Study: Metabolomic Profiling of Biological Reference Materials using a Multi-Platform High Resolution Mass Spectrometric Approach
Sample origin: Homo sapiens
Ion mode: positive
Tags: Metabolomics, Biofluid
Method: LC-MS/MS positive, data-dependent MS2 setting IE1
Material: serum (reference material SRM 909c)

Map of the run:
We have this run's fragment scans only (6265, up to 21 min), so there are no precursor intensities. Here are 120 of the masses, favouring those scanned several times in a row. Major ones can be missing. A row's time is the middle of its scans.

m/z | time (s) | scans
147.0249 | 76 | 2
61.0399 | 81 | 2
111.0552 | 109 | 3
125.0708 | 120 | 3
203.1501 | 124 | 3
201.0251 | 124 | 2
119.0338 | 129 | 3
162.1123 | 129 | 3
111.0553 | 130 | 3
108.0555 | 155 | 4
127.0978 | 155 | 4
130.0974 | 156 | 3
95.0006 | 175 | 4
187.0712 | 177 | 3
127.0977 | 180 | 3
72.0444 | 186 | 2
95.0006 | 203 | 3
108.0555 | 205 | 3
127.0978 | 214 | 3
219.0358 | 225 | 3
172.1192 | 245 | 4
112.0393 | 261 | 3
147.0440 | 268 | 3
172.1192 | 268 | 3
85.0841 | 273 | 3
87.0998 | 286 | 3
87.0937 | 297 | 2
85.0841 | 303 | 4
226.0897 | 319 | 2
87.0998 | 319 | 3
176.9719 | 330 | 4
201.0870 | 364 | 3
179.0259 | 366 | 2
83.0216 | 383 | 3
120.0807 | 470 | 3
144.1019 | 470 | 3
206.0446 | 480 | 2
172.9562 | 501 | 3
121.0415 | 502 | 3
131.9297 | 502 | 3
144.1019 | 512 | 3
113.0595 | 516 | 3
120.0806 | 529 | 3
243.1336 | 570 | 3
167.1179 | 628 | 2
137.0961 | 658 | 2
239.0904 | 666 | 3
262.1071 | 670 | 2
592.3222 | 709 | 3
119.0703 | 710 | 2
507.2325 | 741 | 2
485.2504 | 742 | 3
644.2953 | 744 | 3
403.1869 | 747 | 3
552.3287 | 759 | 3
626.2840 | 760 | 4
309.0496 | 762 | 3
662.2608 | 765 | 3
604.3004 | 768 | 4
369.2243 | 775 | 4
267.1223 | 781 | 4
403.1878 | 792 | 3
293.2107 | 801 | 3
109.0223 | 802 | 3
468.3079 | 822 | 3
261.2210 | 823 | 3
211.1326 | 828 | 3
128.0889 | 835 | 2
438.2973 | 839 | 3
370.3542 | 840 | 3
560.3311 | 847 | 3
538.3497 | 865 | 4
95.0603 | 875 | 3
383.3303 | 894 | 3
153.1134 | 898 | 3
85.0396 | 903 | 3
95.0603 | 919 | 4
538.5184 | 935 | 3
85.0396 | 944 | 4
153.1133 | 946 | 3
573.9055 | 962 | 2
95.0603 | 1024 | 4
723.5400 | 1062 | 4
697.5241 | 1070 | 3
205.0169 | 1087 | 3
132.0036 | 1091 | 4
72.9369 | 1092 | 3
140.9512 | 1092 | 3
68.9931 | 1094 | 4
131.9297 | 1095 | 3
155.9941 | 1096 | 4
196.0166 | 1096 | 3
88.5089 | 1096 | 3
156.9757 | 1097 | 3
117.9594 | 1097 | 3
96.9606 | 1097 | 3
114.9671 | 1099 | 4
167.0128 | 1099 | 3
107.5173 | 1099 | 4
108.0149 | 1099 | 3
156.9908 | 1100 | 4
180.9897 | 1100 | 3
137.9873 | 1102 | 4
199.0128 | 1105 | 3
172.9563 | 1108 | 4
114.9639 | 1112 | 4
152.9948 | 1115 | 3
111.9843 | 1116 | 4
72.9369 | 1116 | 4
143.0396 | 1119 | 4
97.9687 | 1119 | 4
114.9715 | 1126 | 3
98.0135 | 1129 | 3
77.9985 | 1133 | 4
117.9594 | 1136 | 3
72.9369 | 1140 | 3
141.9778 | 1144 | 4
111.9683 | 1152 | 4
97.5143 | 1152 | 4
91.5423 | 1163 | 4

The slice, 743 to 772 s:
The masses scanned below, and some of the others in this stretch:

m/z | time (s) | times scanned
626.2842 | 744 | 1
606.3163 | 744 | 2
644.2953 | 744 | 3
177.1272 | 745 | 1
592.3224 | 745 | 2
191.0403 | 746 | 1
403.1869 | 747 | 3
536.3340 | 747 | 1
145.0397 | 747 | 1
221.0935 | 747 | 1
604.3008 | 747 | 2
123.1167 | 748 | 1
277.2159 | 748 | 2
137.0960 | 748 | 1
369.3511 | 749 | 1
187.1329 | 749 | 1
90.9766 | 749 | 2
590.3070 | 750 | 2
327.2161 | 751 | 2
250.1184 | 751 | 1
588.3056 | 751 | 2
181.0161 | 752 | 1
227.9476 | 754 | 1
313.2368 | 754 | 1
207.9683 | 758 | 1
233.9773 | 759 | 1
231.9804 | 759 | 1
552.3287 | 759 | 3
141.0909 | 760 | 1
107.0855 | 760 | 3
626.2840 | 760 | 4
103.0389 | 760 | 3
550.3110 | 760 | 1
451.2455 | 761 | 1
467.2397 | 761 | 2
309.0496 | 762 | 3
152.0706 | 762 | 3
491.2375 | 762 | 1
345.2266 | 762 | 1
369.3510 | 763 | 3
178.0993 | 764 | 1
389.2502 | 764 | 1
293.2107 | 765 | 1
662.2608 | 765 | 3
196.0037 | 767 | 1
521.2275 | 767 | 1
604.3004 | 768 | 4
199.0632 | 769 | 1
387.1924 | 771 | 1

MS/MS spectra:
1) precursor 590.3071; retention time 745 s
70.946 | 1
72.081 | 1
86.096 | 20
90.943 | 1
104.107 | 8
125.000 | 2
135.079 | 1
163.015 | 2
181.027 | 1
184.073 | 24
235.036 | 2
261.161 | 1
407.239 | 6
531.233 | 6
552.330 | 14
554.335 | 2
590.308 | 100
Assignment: Losses from the precursor: C3H9N to 531.233. Fragments with one fitting formula: 104.107 C5H14NO+, 86.096 C5H12N+.

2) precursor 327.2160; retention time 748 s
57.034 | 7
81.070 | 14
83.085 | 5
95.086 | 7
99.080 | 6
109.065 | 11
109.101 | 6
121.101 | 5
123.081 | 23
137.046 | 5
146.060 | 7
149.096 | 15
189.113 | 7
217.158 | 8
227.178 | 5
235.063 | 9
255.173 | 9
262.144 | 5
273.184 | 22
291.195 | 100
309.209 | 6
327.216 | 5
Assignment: Best ion formula, uncertain: C18H31O5+. This scan alone may not settle the call. (p = 0.79).
Peaks: m/z 327.216 precursor | m/z 291.195 C18H27O3+ (2 H2O lost) | m/z 273.184 C18H25O2+ (3 H2O lost) | m/z 255.173 C18H23O+ | m/z 189.113 C9H17O4+ | m/z 149.096 C10H13O+ | m/z 123.081 C8H11O+ | m/z 121.101 C9H13+ | m/z 109.101 C8H13+ | m/z 109.065 C7H9O+ | m/z 99.080 C6H11O+ | m/z 95.086 C7H11+ | m/z 83.085 C6H11+ | m/z 81.070 C6H9+ | m/z 57.034 C3H5O+

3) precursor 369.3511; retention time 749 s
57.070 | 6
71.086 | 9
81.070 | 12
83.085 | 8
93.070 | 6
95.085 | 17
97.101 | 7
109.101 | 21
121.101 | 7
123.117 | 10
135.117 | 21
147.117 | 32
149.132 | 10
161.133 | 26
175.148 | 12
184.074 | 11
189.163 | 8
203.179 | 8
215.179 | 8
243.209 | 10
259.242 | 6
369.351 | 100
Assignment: Level 4: C27H45+.
Peaks: m/z 369.351 precursor | m/z 259.242 C19H31+ | m/z 215.179 C16H23+ | m/z 203.179 C15H23+ | m/z 189.163 C14H21+ | m/z 175.148 C13H19+ | m/z 161.133 C12H17+ | m/z 149.132 C11H17+ | m/z 147.117 C11H15+ | m/z 135.117 C10H15+ | m/z 123.117 C9H15+ | m/z 121.101 C9H13+ | m/z 109.101 C8H13+ | m/z 97.101 C7H13+ | m/z 95.085 C7H11+ | m/z 93.070 C7H9+ | m/z 83.085 C6H11+ | m/z 81.070 C6H9+ | m/z 71.086 C5H11+ | m/z 57.070 C4H9+

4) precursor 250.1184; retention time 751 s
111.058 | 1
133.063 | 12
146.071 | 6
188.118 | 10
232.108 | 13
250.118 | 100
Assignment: C12H16N3O3+; most likely C12H15N3O3 as [M+H]+. No structure assigned. (p = 0.90).
Peaks: m/z 250.118 precursor | m/z 232.108 C12H14N3O2+ (H2O lost) | m/z 188.118 C11H14N3+ (CH2O3 lost) | m/z 146.071 C8H8N3+ | m/z 133.063 C7H7N3+•

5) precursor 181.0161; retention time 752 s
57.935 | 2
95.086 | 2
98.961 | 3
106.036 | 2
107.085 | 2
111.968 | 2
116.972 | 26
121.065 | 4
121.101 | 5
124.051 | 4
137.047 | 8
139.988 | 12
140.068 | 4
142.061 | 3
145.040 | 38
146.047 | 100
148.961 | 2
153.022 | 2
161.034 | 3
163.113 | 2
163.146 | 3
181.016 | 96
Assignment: Best ion formula, uncertain: C8H6ClN2O+. (p = 0.80).
Possible structures for C8H5ClN2O [M+H]+ (probability): 8-chloro-8H-1,7-naphthyridin-4-one, O=C1C=CN=C2C1=CC=NC2Cl 0.07 | 6-chloro-6H-quinazolin-4-one, O=C1N=CN=C2C=CC(Cl)C=C12 0.04 | not listed 0.89
Peaks: m/z 181.016 precursor | m/z 146.047 C8H6N2O+• | m/z 145.040 C8H5N2O+ (HCl lost)

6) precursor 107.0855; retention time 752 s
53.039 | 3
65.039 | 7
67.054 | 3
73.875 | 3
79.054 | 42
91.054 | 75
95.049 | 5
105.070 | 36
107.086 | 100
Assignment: Ion formula C8H11+; adduct and structure open. (p = 1.00).
Peaks: m/z 107.086 precursor | m/z 91.054 C7H7+ (CH4 lost) | m/z 79.054 C6H7+ (C2H4 lost) | m/z 67.054 C5H7+ (C3H4 lost) | m/z 65.039 C5H5+ (C3H6 lost) | m/z 53.039 C4H5+ (C4H6 lost)

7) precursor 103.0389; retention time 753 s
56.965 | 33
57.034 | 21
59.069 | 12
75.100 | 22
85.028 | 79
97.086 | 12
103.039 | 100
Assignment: C4H7O3+; most likely C4H6O3 as [M+H]+. No structure assigned. (p = 0.98).
Possible structures for C4H6O3 [M+H]+ (probability): Acetoacetic acid, CC(=O)CC(=O)O 0.18 | Succinic acid semialdehyde, O=CCCC(=O)O 0.11 | 2-Oxobutyric acid, CCC(=O)C(=O)O 0.05 | not listed 0.66
Peaks: m/z 103.039 precursor | m/z 85.028 C4H5O2+ (H2O lost) | m/z 57.034 C3H5O+ (CH2O2 lost)

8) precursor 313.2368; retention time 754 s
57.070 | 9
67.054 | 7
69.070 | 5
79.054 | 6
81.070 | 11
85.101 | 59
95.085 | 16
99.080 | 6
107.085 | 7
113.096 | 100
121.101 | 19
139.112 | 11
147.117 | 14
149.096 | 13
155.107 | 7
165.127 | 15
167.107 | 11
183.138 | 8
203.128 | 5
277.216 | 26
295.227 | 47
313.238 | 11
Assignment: Ion formula C18H33O4+; adduct and structure open. (p = 0.98).
Possible structures for C18H32O4 [M+H]+ (probability): 10,12-dioxooctadecanoic acid, CCCCCCC(=O)CC(=O)CCCCCCCCC(=O)O 0.11 | not listed 0.89
Peaks: m/z 313.238 precursor | m/z 295.227 C18H31O3+ (H2O lost) | m/z 277.216 C18H29O2+ (2 H2O lost) | m/z 203.128 C10H19O4+ | m/z 183.138 C11H19O2+ | m/z 167.107 C10H15O2+ | m/z 165.127 C11H17O+ | m/z 155.107 C9H15O2+ | m/z 149.096 C10H13O+ | m/z 147.117 C11H15+ | m/z 139.112 C9H15O+ | m/z 121.101 C9H13+ | m/z 113.096 C7H13O+ | m/z 107.085 C8H11+ | m/z 99.080 C6H11O+ | m/z 95.085 C7H11+ | m/z 85.101 C6H13+ | m/z 81.070 C6H9+ | m/z 79.054 C6H7+ | m/z 69.070 C5H9+ | m/z 67.054 C5H7+ | m/z 57.070 C4H9+

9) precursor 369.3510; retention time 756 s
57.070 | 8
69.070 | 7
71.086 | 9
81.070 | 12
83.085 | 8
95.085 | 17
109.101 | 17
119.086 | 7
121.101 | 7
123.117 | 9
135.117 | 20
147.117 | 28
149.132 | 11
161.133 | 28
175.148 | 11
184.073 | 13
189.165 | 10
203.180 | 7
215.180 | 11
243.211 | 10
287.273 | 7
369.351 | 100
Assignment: Level 4: C27H45+.
Peaks: m/z 369.351 precursor | m/z 287.273 C21H35+ (C6H10 lost) | m/z 243.211 C18H27+ | m/z 215.180 C16H23+ | m/z 203.180 C15H23+ | m/z 189.165 C14H21+ | m/z 175.148 C13H19+ | m/z 161.133 C12H17+ | m/z 149.132 C11H17+ | m/z 147.117 C11H15+ | m/z 135.117 C10H15+ | m/z 123.117 C9H15+ | m/z 121.101 C9H13+ | m/z 119.086 C9H11+ | m/z 109.101 C8H13+ | m/z 95.085 C7H11+ | m/z 83.085 C6H11+ | m/z 81.070 C6H9+ | m/z 71.086 C5H11+ | m/z 69.070 C5H9+ | m/z 57.070 C4H9+

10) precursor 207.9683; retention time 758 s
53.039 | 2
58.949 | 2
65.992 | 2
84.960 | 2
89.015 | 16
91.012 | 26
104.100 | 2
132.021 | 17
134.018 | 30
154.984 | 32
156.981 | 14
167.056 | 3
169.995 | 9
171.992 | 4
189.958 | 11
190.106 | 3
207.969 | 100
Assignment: Losses from the precursor: H2O to 189.958, HCl to 171.992.

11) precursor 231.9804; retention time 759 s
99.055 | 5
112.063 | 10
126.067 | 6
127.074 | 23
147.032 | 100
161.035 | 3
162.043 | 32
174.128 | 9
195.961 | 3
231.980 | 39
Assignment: Not annotated.

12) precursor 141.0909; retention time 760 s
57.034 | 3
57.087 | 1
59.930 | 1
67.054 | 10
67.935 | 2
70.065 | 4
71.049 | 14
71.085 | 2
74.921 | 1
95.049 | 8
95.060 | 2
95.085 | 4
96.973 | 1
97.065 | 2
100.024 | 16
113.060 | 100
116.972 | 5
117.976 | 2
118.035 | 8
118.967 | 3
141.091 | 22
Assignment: Ion formula C8H13O2+; adduct and structure open. (p = 1.00).
Possible structures (probability): Ethyl 3-oxohexanoate, CCCC(=O)CC(=O)OCC as [M+H-H2O]+ 0.17 | ethyl hex-4-ynoate, CC#CCCC(=O)OCC as [M+H]+ 0.03 | not listed 0.80
Peaks: m/z 141.091 precursor | m/z 113.060 C6H9O2+ (C2H4 lost) | m/z 95.049 C6H7O+ (C2H6O lost) | m/z 71.049 C4H7O+ (C4H6O lost) | m/z 67.054 C5H7+ (C3H6O2 lost)

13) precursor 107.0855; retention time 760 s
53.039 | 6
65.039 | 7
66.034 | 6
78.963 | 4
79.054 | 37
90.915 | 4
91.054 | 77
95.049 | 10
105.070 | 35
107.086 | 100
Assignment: Ion formula C8H11+; adduct and structure open. Possibly formed in the source. (p = 1.00).
Peaks: m/z 107.086 precursor | m/z 91.054 C7H7+ (CH4 lost) | m/z 79.054 C6H7+ (C2H4 lost) | m/z 65.039 C5H5+ (C3H6 lost) | m/z 53.039 C4H5+ (C4H6 lost)

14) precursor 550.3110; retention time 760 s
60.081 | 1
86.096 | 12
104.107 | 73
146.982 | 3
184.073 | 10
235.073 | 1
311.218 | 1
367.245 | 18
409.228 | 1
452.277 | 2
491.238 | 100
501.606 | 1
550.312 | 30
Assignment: Tentatively the lipid LPC 16:0;O2 (C24H50NO9P, [M+Na]+). (p = 0.86).
Peaks: m/z 550.312 precursor | m/z 491.238 C21H41NaO9P+ (C3H9N lost) | m/z 367.245 C19H36NaO5+ | m/z 104.107 C5H14NO+ | m/z 86.096 C5H12N+

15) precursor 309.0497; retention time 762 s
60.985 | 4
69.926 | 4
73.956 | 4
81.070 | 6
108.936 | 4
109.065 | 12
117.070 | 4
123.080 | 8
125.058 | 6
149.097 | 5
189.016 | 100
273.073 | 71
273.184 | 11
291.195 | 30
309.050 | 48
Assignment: Losses from the precursor: HCl to 273.073. Fragments with one fitting formula: 81.070 C6H9+.

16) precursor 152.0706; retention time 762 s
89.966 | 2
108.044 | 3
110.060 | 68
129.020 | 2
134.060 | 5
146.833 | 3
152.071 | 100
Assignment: Ion formula C8H10NO2+; adduct and structure open. (p = 1.00).
Peaks: m/z 152.071 precursor | m/z 134.060 C8H8NO+ (H2O lost) | m/z 110.060 C6H8NO+ (C2H2O lost) | m/z 108.044 C6H6NO+ (C2H4O lost)

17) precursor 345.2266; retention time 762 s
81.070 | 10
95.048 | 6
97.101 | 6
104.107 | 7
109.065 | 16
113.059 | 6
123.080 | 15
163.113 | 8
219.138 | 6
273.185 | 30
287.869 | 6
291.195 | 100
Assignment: C18H33O6+; most likely C18H32O6 as [M+H]+. No structure assigned. (p = 0.88).
Possible structures for C18H32O6 [M+H]+ (probability): delta14-9-PhytoF, CCC(O)C=CC(O)C1CC(O)C(CCCCCCCC(=O)O)O1 0.11 | delta14-10-PhytoF, CCC(O)C=CC1OC(C(O)CCCCCCCC(=O)O)CC1O 0.10 | FA 18:2+4O, CCC(O)C1CC(O)C(C=CC(O)CCCCCCCC(=O)O)O1 0.08 | delta10-13-PhytoF, CCC1OC(C(O)C=CC(O)CCCCCCCC(=O)O)CC1O 0.04 | not listed 0.67
Peaks: m/z 291.195 C18H27O3+ (3 H2O lost) | m/z 273.185 C18H25O2+ | m/z 123.080 C8H11O+ | m/z 113.059 C6H9O2+ | m/z 109.065 C7H9O+ | m/z 97.101 C7H13+ | m/z 95.048 C6H7O+ | m/z 81.070 C6H9+

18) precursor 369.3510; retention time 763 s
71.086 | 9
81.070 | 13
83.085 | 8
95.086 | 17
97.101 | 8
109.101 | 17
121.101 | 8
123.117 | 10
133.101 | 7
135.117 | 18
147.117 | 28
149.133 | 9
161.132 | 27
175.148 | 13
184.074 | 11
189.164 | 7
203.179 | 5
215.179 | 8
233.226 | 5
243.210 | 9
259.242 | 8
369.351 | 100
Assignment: Precursor ion composition C27H45+; no structure assigned.
Peaks: m/z 369.351 precursor | m/z 259.242 C19H31+ | m/z 243.210 C18H27+ | m/z 233.226 C17H29+ | m/z 215.179 C16H23+ | m/z 203.179 C15H23+ | m/z 189.164 C14H21+ | m/z 175.148 C13H19+ | m/z 161.132 C12H17+ | m/z 149.133 C11H17+ | m/z 147.117 C11H15+ | m/z 135.117 C10H15+ | m/z 133.101 C10H13+ | m/z 123.117 C9H15+ | m/z 121.101 C9H13+ | m/z 109.101 C8H13+ | m/z 97.101 C7H13+ | m/z 95.086 C7H11+ | m/z 83.085 C6H11+ | m/z 81.070 C6H9+ | m/z 71.086 C5H11+

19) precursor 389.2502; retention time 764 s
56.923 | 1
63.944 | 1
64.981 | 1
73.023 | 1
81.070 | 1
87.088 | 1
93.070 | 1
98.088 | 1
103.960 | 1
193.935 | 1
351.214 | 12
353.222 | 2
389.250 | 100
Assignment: Fragments with one fitting formula: 93.070 C7H9+, 81.070 C6H9+.

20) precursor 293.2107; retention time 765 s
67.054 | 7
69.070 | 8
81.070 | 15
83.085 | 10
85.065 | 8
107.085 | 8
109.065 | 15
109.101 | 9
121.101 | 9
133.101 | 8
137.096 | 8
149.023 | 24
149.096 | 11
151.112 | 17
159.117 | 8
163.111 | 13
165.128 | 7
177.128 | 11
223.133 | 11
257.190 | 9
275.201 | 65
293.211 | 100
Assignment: Ion formula C18H29O3+; adduct and structure open. (p = 1.00).
Peaks: m/z 293.211 precursor | m/z 275.201 C18H27O2+ (H2O lost) | m/z 257.190 C18H25O+ (2 H2O lost) | m/z 223.133 C13H19O3+ (C5H10 lost) | m/z 177.128 C12H17O+ | m/z 165.128 C11H17O+ | m/z 163.111 C11H15O+ | m/z 159.117 C12H15+ | m/z 151.112 C10H15O+ | m/z 149.096 C10H13O+ | m/z 137.096 C9H13O+ | m/z 133.101 C10H13+ | m/z 121.101 C9H13+ | m/z 109.101 C8H13+ | m/z 109.065 C7H9O+ | m/z 107.085 C8H11+ | m/z 85.065 C5H9O+ | m/z 83.085 C6H11+ | m/z 81.070 C6H9+ | m/z 69.070 C5H9+ | m/z 67.054 C5H7+

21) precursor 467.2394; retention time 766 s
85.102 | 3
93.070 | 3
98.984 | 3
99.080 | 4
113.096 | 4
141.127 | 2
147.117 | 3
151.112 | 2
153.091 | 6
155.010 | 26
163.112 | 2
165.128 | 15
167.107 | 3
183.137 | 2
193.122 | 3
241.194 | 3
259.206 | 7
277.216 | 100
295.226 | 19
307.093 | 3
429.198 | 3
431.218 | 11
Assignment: Best ion formula, uncertain: C26H36NaO6+. Another ion of the same compound would help confirm this. (p = 0.71).
Peaks: m/z 295.226 C18H31O3+ | m/z 277.216 C18H29O2+ | m/z 259.206 C18H27O+ | m/z 165.128 C11H17O+ | m/z 153.091 C9H13O2+ | m/z 113.096 C7H13O+

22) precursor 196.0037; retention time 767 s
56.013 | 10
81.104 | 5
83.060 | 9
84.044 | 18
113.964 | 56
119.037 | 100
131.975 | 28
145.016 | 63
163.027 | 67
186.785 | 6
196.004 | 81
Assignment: Fragments with one fitting formula: 56.013 C2H2NO+.

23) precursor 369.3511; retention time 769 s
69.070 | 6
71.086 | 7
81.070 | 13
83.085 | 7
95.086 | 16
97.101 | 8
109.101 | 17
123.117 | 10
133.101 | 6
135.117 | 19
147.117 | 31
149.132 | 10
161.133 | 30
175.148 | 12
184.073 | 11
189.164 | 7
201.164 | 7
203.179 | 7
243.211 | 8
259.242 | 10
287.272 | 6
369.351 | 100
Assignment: Level 4: C27H45+.
Peaks: m/z 369.351 precursor | m/z 287.272 C21H35+ (C6H10 lost) | m/z 259.242 C19H31+ | m/z 243.211 C18H27+ | m/z 203.179 C15H23+ | m/z 201.164 C15H21+ | m/z 189.164 C14H21+ | m/z 175.148 C13H19+ | m/z 161.133 C12H17+ | m/z 149.132 C11H17+ | m/z 147.117 C11H15+ | m/z 135.117 C10H15+ | m/z 133.101 C10H13+ | m/z 123.117 C9H15+ | m/z 109.101 C8H13+ | m/z 97.101 C7H13+ | m/z 95.086 C7H11+ | m/z 83.085 C6H11+ | m/z 81.070 C6H9+ | m/z 71.086 C5H11+ | m/z 69.070 C5H9+

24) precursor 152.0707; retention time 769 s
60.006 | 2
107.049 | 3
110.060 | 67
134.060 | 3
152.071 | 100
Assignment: C8H10NO2+; most likely C8H9NO2 as [M+H]+. No structure assigned. (p = 0.90).
Possible structures for C8H9NO2 [M+H]+ (probability): Acetaminophen, CC(=O)Nc1ccc(O)cc1 0.27 | 1-(5-amino-2-hydroxyphenyl)ethanone, CC(=O)c1cc(N)ccc1O 0.04 | not listed 0.69
Peaks: m/z 152.071 precursor | m/z 134.060 C8H8NO+ (H2O lost) | m/z 110.060 C6H8NO+ (C2H2O lost) | m/z 107.049 C7H7O+ (CH3NO lost)

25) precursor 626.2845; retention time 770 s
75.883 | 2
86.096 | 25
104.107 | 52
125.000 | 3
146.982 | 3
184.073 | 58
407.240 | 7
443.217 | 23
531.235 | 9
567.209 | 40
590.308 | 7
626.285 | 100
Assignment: Losses from the precursor: HCl to 590.308. Fragments with one fitting formula: 104.107 C5H14NO+, 86.096 C5H12N+.

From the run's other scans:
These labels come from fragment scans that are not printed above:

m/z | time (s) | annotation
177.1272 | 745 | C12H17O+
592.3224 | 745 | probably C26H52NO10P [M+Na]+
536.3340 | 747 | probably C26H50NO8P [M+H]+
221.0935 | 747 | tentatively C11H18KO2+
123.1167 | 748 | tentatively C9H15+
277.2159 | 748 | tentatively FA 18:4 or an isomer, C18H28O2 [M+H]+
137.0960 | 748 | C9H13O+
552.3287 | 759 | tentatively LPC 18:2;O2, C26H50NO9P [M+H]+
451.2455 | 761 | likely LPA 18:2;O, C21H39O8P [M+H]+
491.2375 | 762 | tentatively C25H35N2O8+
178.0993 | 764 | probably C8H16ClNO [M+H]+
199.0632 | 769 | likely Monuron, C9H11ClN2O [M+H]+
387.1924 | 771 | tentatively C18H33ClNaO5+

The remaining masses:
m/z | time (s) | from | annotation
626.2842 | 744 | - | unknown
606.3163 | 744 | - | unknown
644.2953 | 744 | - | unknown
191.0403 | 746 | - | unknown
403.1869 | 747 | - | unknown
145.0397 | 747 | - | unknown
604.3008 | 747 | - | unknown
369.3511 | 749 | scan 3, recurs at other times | C27H45+ (perhaps background, or a peak's tail)
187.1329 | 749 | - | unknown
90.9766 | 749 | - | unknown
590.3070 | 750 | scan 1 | unknown
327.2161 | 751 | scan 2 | tentatively C18H31O5+
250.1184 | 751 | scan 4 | probably C12H15N3O3 [M+H]+
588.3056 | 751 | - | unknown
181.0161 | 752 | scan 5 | tentatively C8H6ClN2O+
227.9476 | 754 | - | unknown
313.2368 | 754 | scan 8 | C18H33O4+
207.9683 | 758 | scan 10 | unknown
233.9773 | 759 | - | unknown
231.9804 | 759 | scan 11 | unknown
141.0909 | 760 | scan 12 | C8H13O2+
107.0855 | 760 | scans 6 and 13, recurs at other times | C8H11+ (perhaps background, or a peak's tail)
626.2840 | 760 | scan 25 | unknown
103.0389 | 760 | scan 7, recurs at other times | probably C4H6O3 [M+H]+ (perhaps background, or a peak's tail)
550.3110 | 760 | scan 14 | tentatively LPC 16:0;O2, C24H50NO9P [M+Na]+
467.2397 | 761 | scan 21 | tentatively C26H36NaO6+
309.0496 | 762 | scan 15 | unknown
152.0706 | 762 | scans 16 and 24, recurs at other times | probably C8H9NO2 [M+H]+ (perhaps background, or a peak's tail)
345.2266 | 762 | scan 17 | probably C18H32O6 [M+H]+
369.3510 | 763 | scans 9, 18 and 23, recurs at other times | C27H45+ (perhaps background, or a peak's tail)
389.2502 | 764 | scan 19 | unknown
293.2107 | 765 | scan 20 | C18H29O3+
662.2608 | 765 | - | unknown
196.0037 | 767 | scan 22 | unknown
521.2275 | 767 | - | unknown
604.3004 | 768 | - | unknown